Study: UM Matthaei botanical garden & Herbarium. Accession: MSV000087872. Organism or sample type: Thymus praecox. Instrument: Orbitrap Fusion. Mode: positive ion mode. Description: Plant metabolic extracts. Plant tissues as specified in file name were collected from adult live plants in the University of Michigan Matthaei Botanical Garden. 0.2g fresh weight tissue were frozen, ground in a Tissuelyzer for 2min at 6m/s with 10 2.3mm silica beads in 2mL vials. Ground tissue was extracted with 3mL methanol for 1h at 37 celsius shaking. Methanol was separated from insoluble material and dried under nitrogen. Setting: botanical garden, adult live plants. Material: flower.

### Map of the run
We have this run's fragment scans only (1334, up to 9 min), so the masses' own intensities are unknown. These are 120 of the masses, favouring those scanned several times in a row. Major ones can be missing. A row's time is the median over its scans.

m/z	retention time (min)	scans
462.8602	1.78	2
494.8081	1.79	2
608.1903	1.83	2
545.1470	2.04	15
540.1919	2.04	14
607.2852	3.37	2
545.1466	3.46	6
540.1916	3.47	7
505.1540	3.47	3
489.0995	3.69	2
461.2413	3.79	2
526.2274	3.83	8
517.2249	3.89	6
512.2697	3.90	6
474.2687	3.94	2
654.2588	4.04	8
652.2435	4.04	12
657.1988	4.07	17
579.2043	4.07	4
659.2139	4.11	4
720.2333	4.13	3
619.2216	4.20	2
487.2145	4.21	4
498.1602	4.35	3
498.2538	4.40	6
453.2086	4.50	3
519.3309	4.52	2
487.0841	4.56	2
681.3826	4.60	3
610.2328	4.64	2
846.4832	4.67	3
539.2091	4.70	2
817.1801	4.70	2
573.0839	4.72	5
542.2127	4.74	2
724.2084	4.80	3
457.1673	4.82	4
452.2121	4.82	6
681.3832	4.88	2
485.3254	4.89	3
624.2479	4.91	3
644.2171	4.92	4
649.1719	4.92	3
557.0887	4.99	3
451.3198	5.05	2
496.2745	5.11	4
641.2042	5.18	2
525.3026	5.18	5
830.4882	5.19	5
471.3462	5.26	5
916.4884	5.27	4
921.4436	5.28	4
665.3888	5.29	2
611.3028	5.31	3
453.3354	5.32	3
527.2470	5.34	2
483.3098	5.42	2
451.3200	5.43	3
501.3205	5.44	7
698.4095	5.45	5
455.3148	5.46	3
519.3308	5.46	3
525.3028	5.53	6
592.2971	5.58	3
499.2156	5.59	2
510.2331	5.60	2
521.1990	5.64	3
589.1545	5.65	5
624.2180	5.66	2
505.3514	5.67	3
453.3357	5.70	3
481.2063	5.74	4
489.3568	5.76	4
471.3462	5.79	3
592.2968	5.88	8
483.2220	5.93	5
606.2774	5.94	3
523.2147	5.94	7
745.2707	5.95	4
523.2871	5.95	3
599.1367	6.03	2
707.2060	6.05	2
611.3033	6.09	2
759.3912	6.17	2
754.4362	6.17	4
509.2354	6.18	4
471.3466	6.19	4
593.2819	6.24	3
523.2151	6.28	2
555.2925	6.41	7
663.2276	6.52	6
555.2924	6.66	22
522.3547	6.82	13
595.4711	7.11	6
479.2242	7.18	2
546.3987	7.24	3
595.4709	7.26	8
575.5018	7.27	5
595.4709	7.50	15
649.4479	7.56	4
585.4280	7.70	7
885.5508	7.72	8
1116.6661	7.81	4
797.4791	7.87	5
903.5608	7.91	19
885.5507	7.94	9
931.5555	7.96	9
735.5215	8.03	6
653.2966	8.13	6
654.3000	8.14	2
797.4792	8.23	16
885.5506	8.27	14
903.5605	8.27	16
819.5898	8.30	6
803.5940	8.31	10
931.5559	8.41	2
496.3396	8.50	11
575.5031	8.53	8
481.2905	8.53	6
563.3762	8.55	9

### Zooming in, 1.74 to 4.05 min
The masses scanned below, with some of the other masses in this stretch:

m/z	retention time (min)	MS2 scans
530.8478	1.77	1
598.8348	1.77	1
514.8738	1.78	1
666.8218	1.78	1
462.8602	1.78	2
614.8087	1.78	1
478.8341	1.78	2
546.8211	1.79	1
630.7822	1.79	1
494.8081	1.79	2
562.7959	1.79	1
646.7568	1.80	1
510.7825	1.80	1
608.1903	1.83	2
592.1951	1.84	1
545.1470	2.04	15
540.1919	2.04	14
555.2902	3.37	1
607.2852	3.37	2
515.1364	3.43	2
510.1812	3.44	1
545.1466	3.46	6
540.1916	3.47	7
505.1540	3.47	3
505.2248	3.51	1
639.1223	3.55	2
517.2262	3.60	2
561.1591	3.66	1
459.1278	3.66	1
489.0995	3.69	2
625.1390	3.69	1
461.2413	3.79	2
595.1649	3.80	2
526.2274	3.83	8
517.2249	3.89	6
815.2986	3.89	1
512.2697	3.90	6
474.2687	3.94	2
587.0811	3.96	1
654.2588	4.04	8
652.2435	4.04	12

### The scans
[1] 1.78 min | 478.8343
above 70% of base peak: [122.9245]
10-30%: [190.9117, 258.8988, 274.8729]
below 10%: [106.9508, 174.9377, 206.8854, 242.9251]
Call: Reads as inorganic or metal-containing ion. Confidence 0.80.

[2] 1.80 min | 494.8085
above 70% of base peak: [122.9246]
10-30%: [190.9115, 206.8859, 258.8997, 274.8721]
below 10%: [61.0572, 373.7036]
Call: Reads as inorganic or metal-containing ion. Confidence 0.80.

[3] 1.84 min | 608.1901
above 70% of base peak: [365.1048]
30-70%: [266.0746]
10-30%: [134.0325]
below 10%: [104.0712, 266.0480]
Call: Formula candidates: C27H34N3O11S+ 0.10.

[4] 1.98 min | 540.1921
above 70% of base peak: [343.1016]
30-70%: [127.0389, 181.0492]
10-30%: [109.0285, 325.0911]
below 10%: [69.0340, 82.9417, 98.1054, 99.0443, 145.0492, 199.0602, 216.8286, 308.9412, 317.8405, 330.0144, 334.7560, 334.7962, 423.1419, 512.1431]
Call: Ion C21H34NO15+, likely [M+NH4]+ of C21H30O15; structure open. Confidence 0.99. Likely class: Tannins.
Peaks: 99.0443: C5H7O2+; 109.0285: C6H5O2+; 127.0389: C6H7O3+; 181.0492: C9H9O4+; 199.0602: C9H11O5+; 343.1016: C15H19O9+

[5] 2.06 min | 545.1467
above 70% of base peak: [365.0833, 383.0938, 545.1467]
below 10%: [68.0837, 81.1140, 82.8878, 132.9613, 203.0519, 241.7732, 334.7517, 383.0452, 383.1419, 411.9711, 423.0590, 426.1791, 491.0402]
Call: Appears at about the same time as scan 4, and together they fit one molecule, C21H30O15, as [M+NH4]+ there and [M+Na]+ here. So this ion is probably C21H30NaO15+.
Structure candidates for C21H30O15 [M+Na]+, most likely first: OCC1=CC(O)C2(OC3OC(CO)C(O)C(O)C3O)C=COC(OC3OC(CO)C(O)C(O)C3O)=C12: 0.06; COc1cc(C(=O)OCC2OC(OC3(CO)OC(CO)C(O)C3O)C(O)C(O)C2O)cc(OC)c1O: 0.05; something else: 0.89
Peaks: 203.0519: C6H12NaO6+; 365.0833: C15H18NaO9+; 383.0452: C12H15O14+; 383.0938: C15H20NaO10+; 545.1467: C21H30NaO15+ (precursor)

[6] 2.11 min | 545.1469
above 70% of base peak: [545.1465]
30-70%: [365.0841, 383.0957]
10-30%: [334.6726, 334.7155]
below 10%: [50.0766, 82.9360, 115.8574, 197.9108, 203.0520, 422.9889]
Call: Elutes with scan 4, and the two masses fit one molecule, C21H30O15, as [M+NH4]+ there and [M+Na]+ here. So this ion is probably C21H30NaO15+.
Peaks: 203.0520: C6H12NaO6+; 365.0841: C15H18NaO9+; 383.0957: C15H20NaO10+; 545.1465: C21H30NaO15+ (precursor)

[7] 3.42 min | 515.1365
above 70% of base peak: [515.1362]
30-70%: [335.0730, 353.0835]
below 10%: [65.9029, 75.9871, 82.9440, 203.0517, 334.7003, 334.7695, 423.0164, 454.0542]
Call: Composition C20H28NaO14+; not identified further. Confidence 0.99.
Peaks: 203.0517: C6H12NaO6+; 335.0730: C14H16NaO8+; 353.0835: C14H18NaO9+; 515.1362: C20H28NaO14+ (precursor)

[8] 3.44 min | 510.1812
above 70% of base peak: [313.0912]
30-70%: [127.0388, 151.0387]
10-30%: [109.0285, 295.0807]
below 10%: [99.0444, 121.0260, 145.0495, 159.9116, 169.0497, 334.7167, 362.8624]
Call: Formula C20H28O14, ion [M+NH4]+. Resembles 6-O-Vanilloylsucrose (C1(O)C(O)C(CO)OC1(CO)OC1OC(COC(=O)c2ccc(O)c(OC)c2)C(O)C(O)C1O) but not peak for peak; possibly an isomer. Belongs to Phenylpropanoids and polyketides > Tannins.
Peaks: 127.0388: C6H7O3+; 145.0495: C6H9O4+; 151.0387: C8H7O3+; 169.0497: C8H9O4+; 313.0912: C14H17O8+

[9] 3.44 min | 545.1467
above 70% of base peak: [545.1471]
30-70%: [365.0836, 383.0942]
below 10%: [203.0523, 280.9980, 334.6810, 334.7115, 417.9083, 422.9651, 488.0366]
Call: Ion C21H30NaO15+, likely [M+Na]+ of C21H30O15; structure open. Confidence 0.99.
Peaks: 203.0523: C6H12NaO6+; 365.0836: C15H18NaO9+; 383.0942: C15H20NaO10+; 545.1471: C21H30NaO15+ (precursor)

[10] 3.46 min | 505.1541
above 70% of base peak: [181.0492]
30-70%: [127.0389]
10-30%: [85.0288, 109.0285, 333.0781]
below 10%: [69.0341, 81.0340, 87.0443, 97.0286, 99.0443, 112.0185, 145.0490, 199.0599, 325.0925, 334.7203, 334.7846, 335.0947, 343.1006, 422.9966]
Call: Ion formula probably C21H29O14+. Confidence 0.78.
Peaks: 69.0341: C4H5O+; 85.0288: C4H5O2+; 97.0286: C5H5O2+; 99.0443: C5H7O2+; 109.0285: C6H5O2+; 127.0389: C6H7O3+; 145.0490: C6H9O4+; 181.0492: C9H9O4+; 199.0599: C9H11O5+; 325.0925: C15H17O8+; 343.1006: C15H19O9+

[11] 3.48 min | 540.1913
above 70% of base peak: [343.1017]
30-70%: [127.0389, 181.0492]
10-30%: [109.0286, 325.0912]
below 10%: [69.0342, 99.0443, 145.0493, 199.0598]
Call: Comes out with scan 9, and the two masses fit one molecule, C21H30O15, as [M+Na]+ there and [M+NH4]+ here. That would make the ion C21H34NO15+.
Peaks: 69.0342: C4H5O+; 99.0443: C5H7O2+; 109.0286: C6H5O2+; 127.0389: C6H7O3+; 145.0493: C6H9O4+; 181.0492: C9H9O4+; 199.0598: C9H11O5+; 343.1017: C15H19O9+

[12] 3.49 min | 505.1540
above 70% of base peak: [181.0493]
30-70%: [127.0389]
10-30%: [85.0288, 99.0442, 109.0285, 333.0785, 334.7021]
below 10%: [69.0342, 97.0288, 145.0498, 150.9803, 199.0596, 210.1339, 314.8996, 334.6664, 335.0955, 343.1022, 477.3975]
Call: Ion formula probably C21H29O14+. Confidence 0.78.
Peaks: 85.0288: C4H5O2+; 97.0288: C5H5O2+; 99.0442: C5H7O2+; 109.0285: C6H5O2+; 127.0389: C6H7O3+; 145.0498: C6H9O4+; 181.0493: C9H9O4+; 199.0596: C9H11O5+; 335.0955: C13H19O10+; 343.1022: C15H19O9+

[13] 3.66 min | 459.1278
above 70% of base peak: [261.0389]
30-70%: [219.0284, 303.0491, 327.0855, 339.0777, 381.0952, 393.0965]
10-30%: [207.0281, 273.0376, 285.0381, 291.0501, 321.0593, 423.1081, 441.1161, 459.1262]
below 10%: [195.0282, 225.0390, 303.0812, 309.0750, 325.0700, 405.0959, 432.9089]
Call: Composition C23H23O10+; not identified further. Confidence 0.99.
Peaks: 207.0281: C10H7O5+; 219.0284: C11H7O5+; 225.0390: C10H9O6+; 261.0389: C13H9O6+; 285.0381: C15H9O6+; 291.0501: C14H11O7+; 303.0491: C15H11O7+; 309.0750: C18H13O5+; 321.0593: C15H13O8+; 325.0700: C18H13O6+; 327.0855: C18H15O6+; 381.0952: C21H17O7+ loss of C2H6O3; 393.0965: C22H17O7+; 405.0959: C23H17O7+ loss of 3 H2O; 423.1081: C23H19O8+ loss of 2 H2O; 441.1161: C23H21O9+ loss of H2O; 459.1262: C23H23O10+ (precursor)

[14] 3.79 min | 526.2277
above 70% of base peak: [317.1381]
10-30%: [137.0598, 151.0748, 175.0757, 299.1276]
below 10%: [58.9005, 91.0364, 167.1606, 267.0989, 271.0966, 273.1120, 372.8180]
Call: Tentatively 4,7'-Epoxy-3'-methoxy-4',5,9,9'-lignanetetrol 9'-glucoside, COc1cc(C2Oc3c(O)cc(CCCO)cc3C2COC2OC(CO)C(O)C(O)C2O)ccc1O or a related isomer (C25H32O11, [M+NH4]+). Confidence 0.52. Likely class: 2-arylbenzofuran flavonoids.
Structure candidates for C25H32O11 [M+NH4]+, most likely first: 4,7'-Epoxy-3'-methoxy-4',5,9,9'-lignanetetrol 9'-glucoside, COc1cc(C2Oc3c(O)cc(CCCO)cc3C2COC2OC(CO)C(O)C(O)C2O)ccc1O: 0.28; Massonianoside D, COc1cc(C2Oc3c(O)cc(CCCO)cc3C2CO)ccc1OC1OC(CO)C(O)C(O)C1O: 0.04; something else: 0.68
Peaks: 137.0598: C8H9O2+; 151.0748: C9H11O2+; 175.0757: C11H11O2+; 271.0966: C16H15O4+; 273.1120: C16H17O4+; 299.1276: C18H19O4+; 317.1381: C18H21O5+

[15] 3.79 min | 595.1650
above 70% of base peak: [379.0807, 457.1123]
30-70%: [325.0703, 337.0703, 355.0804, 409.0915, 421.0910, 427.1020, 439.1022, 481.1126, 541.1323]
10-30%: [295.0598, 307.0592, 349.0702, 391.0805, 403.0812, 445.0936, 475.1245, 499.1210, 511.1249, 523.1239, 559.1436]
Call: [M+H]+ of Vicenin 2 (C27H30O15); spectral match. O=c1cc(-c2ccc(O)cc2)oc2c(C3OC(CO)C(O)C(O)C3O)c(O)c(C3OC(CO)C(O)C(O)C3O)c(O)c12.
Peaks: 295.0598: C17H11O5+; 307.0592: C18H11O5+; 325.0703: C18H13O6+; 337.0703: C19H13O6+; 355.0804: C19H15O7+; 427.1020: C22H19O9+; 445.0936: C25H17O8+; 457.1123: C23H21O10+; 481.1126: C25H21O10+; 499.1210: C25H23O11+; 511.1249: C26H23O11+; 523.1239: C27H23O11+; 541.1323: C27H25O12+ loss of 3 H2O; 559.1436: C27H27O13+ loss of 2 H2O

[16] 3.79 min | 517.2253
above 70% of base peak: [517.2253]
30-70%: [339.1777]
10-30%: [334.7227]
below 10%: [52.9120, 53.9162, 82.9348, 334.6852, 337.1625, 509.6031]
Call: Ion C22H38NaO12+, likely [M+Na]+ of C22H38O12; structure open. This scan alone may not settle the call. Confidence 0.92.
Peaks: 337.1625: C16H26NaO6+; 339.1777: C16H28NaO6+; 517.2253: C22H38NaO12+ (precursor)

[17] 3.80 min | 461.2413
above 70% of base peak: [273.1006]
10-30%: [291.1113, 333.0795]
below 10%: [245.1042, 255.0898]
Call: Formula candidates: C21H38N2O7P+ 0.17.

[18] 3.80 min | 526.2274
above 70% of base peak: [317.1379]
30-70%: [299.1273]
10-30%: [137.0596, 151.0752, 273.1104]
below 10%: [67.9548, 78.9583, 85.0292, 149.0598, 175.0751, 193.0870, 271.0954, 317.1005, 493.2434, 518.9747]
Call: Tentatively 4,7'-Epoxy-3'-methoxy-4',5,9,9'-lignanetetrol 9'-glucoside, COc1cc(C2Oc3c(O)cc(CCCO)cc3C2COC2OC(CO)C(O)C(O)C2O)ccc1O or a related isomer (C25H32O11, [M+NH4]+). Confidence 0.52.
Structure candidates for C25H32O11 [M+NH4]+, most likely first: 4,7'-Epoxy-3'-methoxy-4',5,9,9'-lignanetetrol 9'-glucoside, COc1cc(C2Oc3c(O)cc(CCCO)cc3C2COC2OC(CO)C(O)C(O)C2O)ccc1O: 0.28; Massonianoside D, COc1cc(C2Oc3c(O)cc(CCCO)cc3C2CO)ccc1OC1OC(CO)C(O)C(O)C1O: 0.04; something else: 0.68
Peaks: 137.0596: C8H9O2+; 151.0752: C9H11O2+; 175.0751: C11H11O2+; 271.0954: C16H15O4+; 299.1273: C18H19O4+; 317.1005: C17H17O6+; 317.1379: C18H21O5+

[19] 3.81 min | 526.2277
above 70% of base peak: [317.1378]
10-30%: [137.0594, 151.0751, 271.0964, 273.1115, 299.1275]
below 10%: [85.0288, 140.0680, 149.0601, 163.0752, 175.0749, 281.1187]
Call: Tentatively 4,7'-Epoxy-3'-methoxy-4',5,9,9'-lignanetetrol 9'-glucoside, COc1cc(C2Oc3c(O)cc(CCCO)cc3C2COC2OC(CO)C(O)C(O)C2O)ccc1O or a related isomer (C25H32O11, [M+NH4]+). Confidence 0.52.
Structure candidates for C25H32O11 [M+NH4]+, most likely first: 4,7'-Epoxy-3'-methoxy-4',5,9,9'-lignanetetrol 9'-glucoside, COc1cc(C2Oc3c(O)cc(CCCO)cc3C2COC2OC(CO)C(O)C(O)C2O)ccc1O: 0.28; Massonianoside D, COc1cc(C2Oc3c(O)cc(CCCO)cc3C2CO)ccc1OC1OC(CO)C(O)C(O)C1O: 0.04; something else: 0.68
Peaks: 137.0594: C8H9O2+; 151.0751: C9H11O2+; 175.0749: C11H11O2+; 271.0964: C16H15O4+; 273.1115: C16H17O4+; 299.1275: C18H19O4+; 317.1378: C18H21O5+

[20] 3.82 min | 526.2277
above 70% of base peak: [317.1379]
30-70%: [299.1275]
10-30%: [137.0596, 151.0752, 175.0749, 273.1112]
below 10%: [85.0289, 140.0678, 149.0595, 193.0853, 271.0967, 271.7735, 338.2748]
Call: Tentatively 4,7'-Epoxy-3'-methoxy-4',5,9,9'-lignanetetrol 9'-glucoside, COc1cc(C2Oc3c(O)cc(CCCO)cc3C2COC2OC(CO)C(O)C(O)C2O)ccc1O or a related isomer (C25H32O11, [M+NH4]+). Confidence 0.52. Likely class: 2-arylbenzofuran flavonoids.
Structure candidates for C25H32O11 [M+NH4]+, most likely first: 4,7'-Epoxy-3'-methoxy-4',5,9,9'-lignanetetrol 9'-glucoside, COc1cc(C2Oc3c(O)cc(CCCO)cc3C2COC2OC(CO)C(O)C(O)C2O)ccc1O: 0.28; Massonianoside D, COc1cc(C2Oc3c(O)cc(CCCO)cc3C2CO)ccc1OC1OC(CO)C(O)C(O)C1O: 0.04; something else: 0.68
Peaks: 137.0596: C8H9O2+; 151.0752: C9H11O2+; 175.0749: C11H11O2+; 271.0967: C16H15O4+; 273.1112: C16H17O4+; 299.1275: C18H19O4+; 317.1379: C18H21O5+

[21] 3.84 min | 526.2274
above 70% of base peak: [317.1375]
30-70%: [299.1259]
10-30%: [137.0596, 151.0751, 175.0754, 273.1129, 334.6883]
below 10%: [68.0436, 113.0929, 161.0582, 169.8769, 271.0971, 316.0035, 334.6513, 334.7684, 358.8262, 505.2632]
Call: Ion C25H36NO11+, likely [M+NH4]+ of C25H32O11; structure open. This scan alone may not settle the call. Confidence 0.89.
Structure candidates for C25H32O11 [M+NH4]+, most likely first: 4,7'-Epoxy-3'-methoxy-4',5,9,9'-lignanetetrol 9'-glucoside, COc1cc(C2Oc3c(O)cc(CCCO)cc3C2COC2OC(CO)C(O)C(O)C2O)ccc1O: 0.06; COc1cc(CCCO)cc2c1OC(c1ccc(O)c(O)c1)C2COC1OC(CO)C(O)C(O)C1O (in silico): 0.03; COc1cc(C2Oc3cc(CCCO)c(OC4OC(CO)C(O)C(O)C4O)cc3C2CO)ccc1O: 0.03; something else: 0.88
Peaks: 137.0596: C8H9O2+; 151.0751: C9H11O2+; 175.0754: C11H11O2+; 271.0971: C16H15O4+; 273.1129: C16H17O4+; 317.1375: C18H21O5+

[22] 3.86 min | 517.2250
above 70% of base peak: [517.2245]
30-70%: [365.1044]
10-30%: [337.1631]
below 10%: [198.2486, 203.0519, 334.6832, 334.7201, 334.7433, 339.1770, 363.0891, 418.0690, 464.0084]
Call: Composition C22H38NaO12+; not identified further. Confidence 0.92.
Peaks: 203.0519: C6H12NaO6+; 337.1631: C16H26NaO6+; 339.1770: C16H28NaO6+; 363.0891: C12H20NaO11+; 365.1044: C12H22NaO11+; 517.2245: C22H38NaO12+ (precursor)

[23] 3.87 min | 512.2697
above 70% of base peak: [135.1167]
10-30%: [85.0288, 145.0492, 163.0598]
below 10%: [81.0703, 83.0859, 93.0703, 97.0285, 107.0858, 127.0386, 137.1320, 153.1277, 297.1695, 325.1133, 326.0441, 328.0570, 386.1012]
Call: Elutes with scan 16, and the two masses fit one molecule, C22H38O12, as [M+Na]+ there and [M+NH4]+ here. So this ion is probably C22H42NO12+.
Peaks: 83.0859: C6H11+; 85.0288: C4H5O2+; 93.0703: C7H9+; 107.0858: C8H11+; 127.0386: C6H7O3+; 135.1167: C10H15+; 137.1320: C10H17+; 145.0492: C6H9O4+; 153.1277: C10H17O+; 163.0598: C6H11O5+; 325.1133: C12H21O10+

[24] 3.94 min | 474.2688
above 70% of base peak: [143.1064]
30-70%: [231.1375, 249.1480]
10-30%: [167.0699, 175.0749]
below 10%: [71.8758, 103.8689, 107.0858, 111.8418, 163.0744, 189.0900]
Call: Ion formula probably C23H40NO9+. This scan alone may not settle the call. Confidence 0.75.
Peaks: 107.0858: C8H11+; 143.1064: C8H15O2+; 163.0744: C10H11O2+; 167.0699: C9H11O3+; 175.0749: C11H11O2+; 189.0900: C12H13O2+; 231.1375: C15H19O2+; 249.1480: C15H21O3+

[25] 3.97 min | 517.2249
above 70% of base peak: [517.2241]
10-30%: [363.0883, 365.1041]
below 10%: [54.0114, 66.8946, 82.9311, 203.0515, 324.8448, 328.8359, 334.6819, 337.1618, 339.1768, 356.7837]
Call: Ion formula probably C22H38NaO12+. This scan alone may not settle the call. Confidence 0.88.
Peaks: 203.0515: C6H12NaO6+; 337.1618: C16H26NaO6+; 339.1768: C16H28NaO6+; 363.0883: C12H20NaO11+; 365.1041: C12H22NaO11+; 517.2241: C22H38NaO12+ (precursor)

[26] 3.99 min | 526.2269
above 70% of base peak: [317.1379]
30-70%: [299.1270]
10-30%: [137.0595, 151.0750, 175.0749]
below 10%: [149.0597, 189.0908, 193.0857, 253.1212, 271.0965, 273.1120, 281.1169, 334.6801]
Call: Tentatively 4,7'-Epoxy-3'-methoxy-4',5,9,9'-lignanetetrol 9'-glucoside, COc1cc(C2Oc3c(O)cc(CCCO)cc3C2COC2OC(CO)C(O)C(O)C2O)ccc1O or a related isomer (C25H32O11, [M+NH4]+). Confidence 0.52. Likely class: 2-arylbenzofuran flavonoids.
Structure candidates for C25H32O11 [M+NH4]+, most likely first: 4,7'-Epoxy-3'-methoxy-4',5,9,9'-lignanetetrol 9'-glucoside, COc1cc(C2Oc3c(O)cc(CCCO)cc3C2COC2OC(CO)C(O)C(O)C2O)ccc1O: 0.28; Massonianoside D, COc1cc(C2Oc3c(O)cc(CCCO)cc3C2CO)ccc1OC1OC(CO)C(O)C(O)C1O: 0.04; something else: 0.68
Peaks: 137.0595: C8H9O2+; 151.0750: C9H11O2+; 175.0749: C11H11O2+; 271.0965: C16H15O4+; 273.1120: C16H17O4+; 299.1270: C18H19O4+; 317.1379: C18H21O5+

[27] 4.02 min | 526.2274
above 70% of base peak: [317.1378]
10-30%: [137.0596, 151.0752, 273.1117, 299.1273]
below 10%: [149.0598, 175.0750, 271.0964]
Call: Tentatively 4,7'-Epoxy-3'-methoxy-4',5,9,9'-lignanetetrol 9'-glucoside, COc1cc(C2Oc3c(O)cc(CCCO)cc3C2COC2OC(CO)C(O)C(O)C2O)ccc1O or a related isomer (C25H32O11, [M+NH4]+). Confidence 0.52. Likely class: 2-arylbenzofuran flavonoids.
Structure candidates for C25H32O11 [M+NH4]+, most likely first: 4,7'-Epoxy-3'-methoxy-4',5,9,9'-lignanetetrol 9'-glucoside, COc1cc(C2Oc3c(O)cc(CCCO)cc3C2COC2OC(CO)C(O)C(O)C2O)ccc1O: 0.28; Massonianoside D, COc1cc(C2Oc3c(O)cc(CCCO)cc3C2CO)ccc1OC1OC(CO)C(O)C(O)C1O: 0.04; something else: 0.68
Peaks: 137.0596: C8H9O2+; 151.0752: C9H11O2+; 175.0750: C11H11O2+; 271.0964: C16H15O4+; 273.1117: C16H17O4+; 299.1273: C18H19O4+; 317.1378: C18H21O5+

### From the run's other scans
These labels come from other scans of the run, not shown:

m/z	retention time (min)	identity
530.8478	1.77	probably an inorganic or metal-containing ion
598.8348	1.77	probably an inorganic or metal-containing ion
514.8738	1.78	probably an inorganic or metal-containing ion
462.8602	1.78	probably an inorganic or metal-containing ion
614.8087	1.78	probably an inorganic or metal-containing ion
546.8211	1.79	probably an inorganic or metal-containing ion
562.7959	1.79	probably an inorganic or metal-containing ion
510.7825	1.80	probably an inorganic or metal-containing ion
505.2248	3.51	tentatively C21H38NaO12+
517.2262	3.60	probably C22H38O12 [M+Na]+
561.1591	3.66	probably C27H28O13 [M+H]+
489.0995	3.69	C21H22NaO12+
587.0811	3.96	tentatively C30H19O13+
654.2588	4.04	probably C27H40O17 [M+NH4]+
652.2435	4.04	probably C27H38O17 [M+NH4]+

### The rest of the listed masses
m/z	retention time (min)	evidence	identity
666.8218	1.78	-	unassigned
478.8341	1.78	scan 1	probably an inorganic or metal-containing ion
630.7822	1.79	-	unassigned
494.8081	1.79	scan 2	probably an inorganic or metal-containing ion
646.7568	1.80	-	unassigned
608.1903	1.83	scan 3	unassigned
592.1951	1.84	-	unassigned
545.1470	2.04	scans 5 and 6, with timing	probably [M+Na]+ of the molecule that gives 540.1919 (C21H30O15)
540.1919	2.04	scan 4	probably C21H30O15 [M+NH4]+
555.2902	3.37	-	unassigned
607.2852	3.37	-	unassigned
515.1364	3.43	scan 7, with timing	probably [M+Na]+ of the molecule that gives 510.1812 (tentatively 6-O-Vanilloylsucrose or an isomer)
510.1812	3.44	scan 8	tentatively 6-O-Vanilloylsucrose or an isomer, C20H28O14 [M+NH4]+
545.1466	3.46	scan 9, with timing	probably [M+Na]+ of the molecule that gives 540.1916 (C21H30O15)
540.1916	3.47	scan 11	probably C21H30O15 [M+NH4]+
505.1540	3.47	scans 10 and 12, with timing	probably [M+H-H2O]+ of the molecule that gives 540.1916 (C21H30O15)
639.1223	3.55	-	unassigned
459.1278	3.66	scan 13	C23H23O10+
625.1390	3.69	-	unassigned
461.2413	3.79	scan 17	unassigned
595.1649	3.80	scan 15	putatively Vicenin 2, C27H30O15 [M+H]+
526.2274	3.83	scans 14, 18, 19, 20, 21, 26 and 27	tentatively 4,7'-Epoxy-3'-methoxy-4',5,9,9'-lignanetetrol 9'-glucoside or an isomer, C25H32O11 [M+NH4]+
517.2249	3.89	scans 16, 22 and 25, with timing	probably [M+Na]+ of the molecule that gives 512.2697 (C22H38O12)
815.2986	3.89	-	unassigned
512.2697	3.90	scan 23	probably C22H38O12 [M+NH4]+
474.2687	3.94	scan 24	tentatively C23H40NO9+

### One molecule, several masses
- At 2.04 min, 2 masses probably come from one molecule, C21H30O15: 540.1919 [M+NH4]+ and 545.1470 [M+Na]+.
- At 3.44 min, 2 masses probably come from one molecule, tentatively 6-O-Vanilloylsucrose or an isomer (C20H28O14): 510.1812 [M+NH4]+ and 515.1364 [M+Na]+.
- At 3.47 min, 3 masses probably come from one molecule, C21H30O15: 540.1916 [M+NH4]+, 545.1466 [M+Na]+ and 505.1540 [M+H-H2O]+.
- At 3.90 min, 2 masses probably come from one molecule, C22H38O12: 512.2697 [M+NH4]+ and 517.2249 [M+Na]+.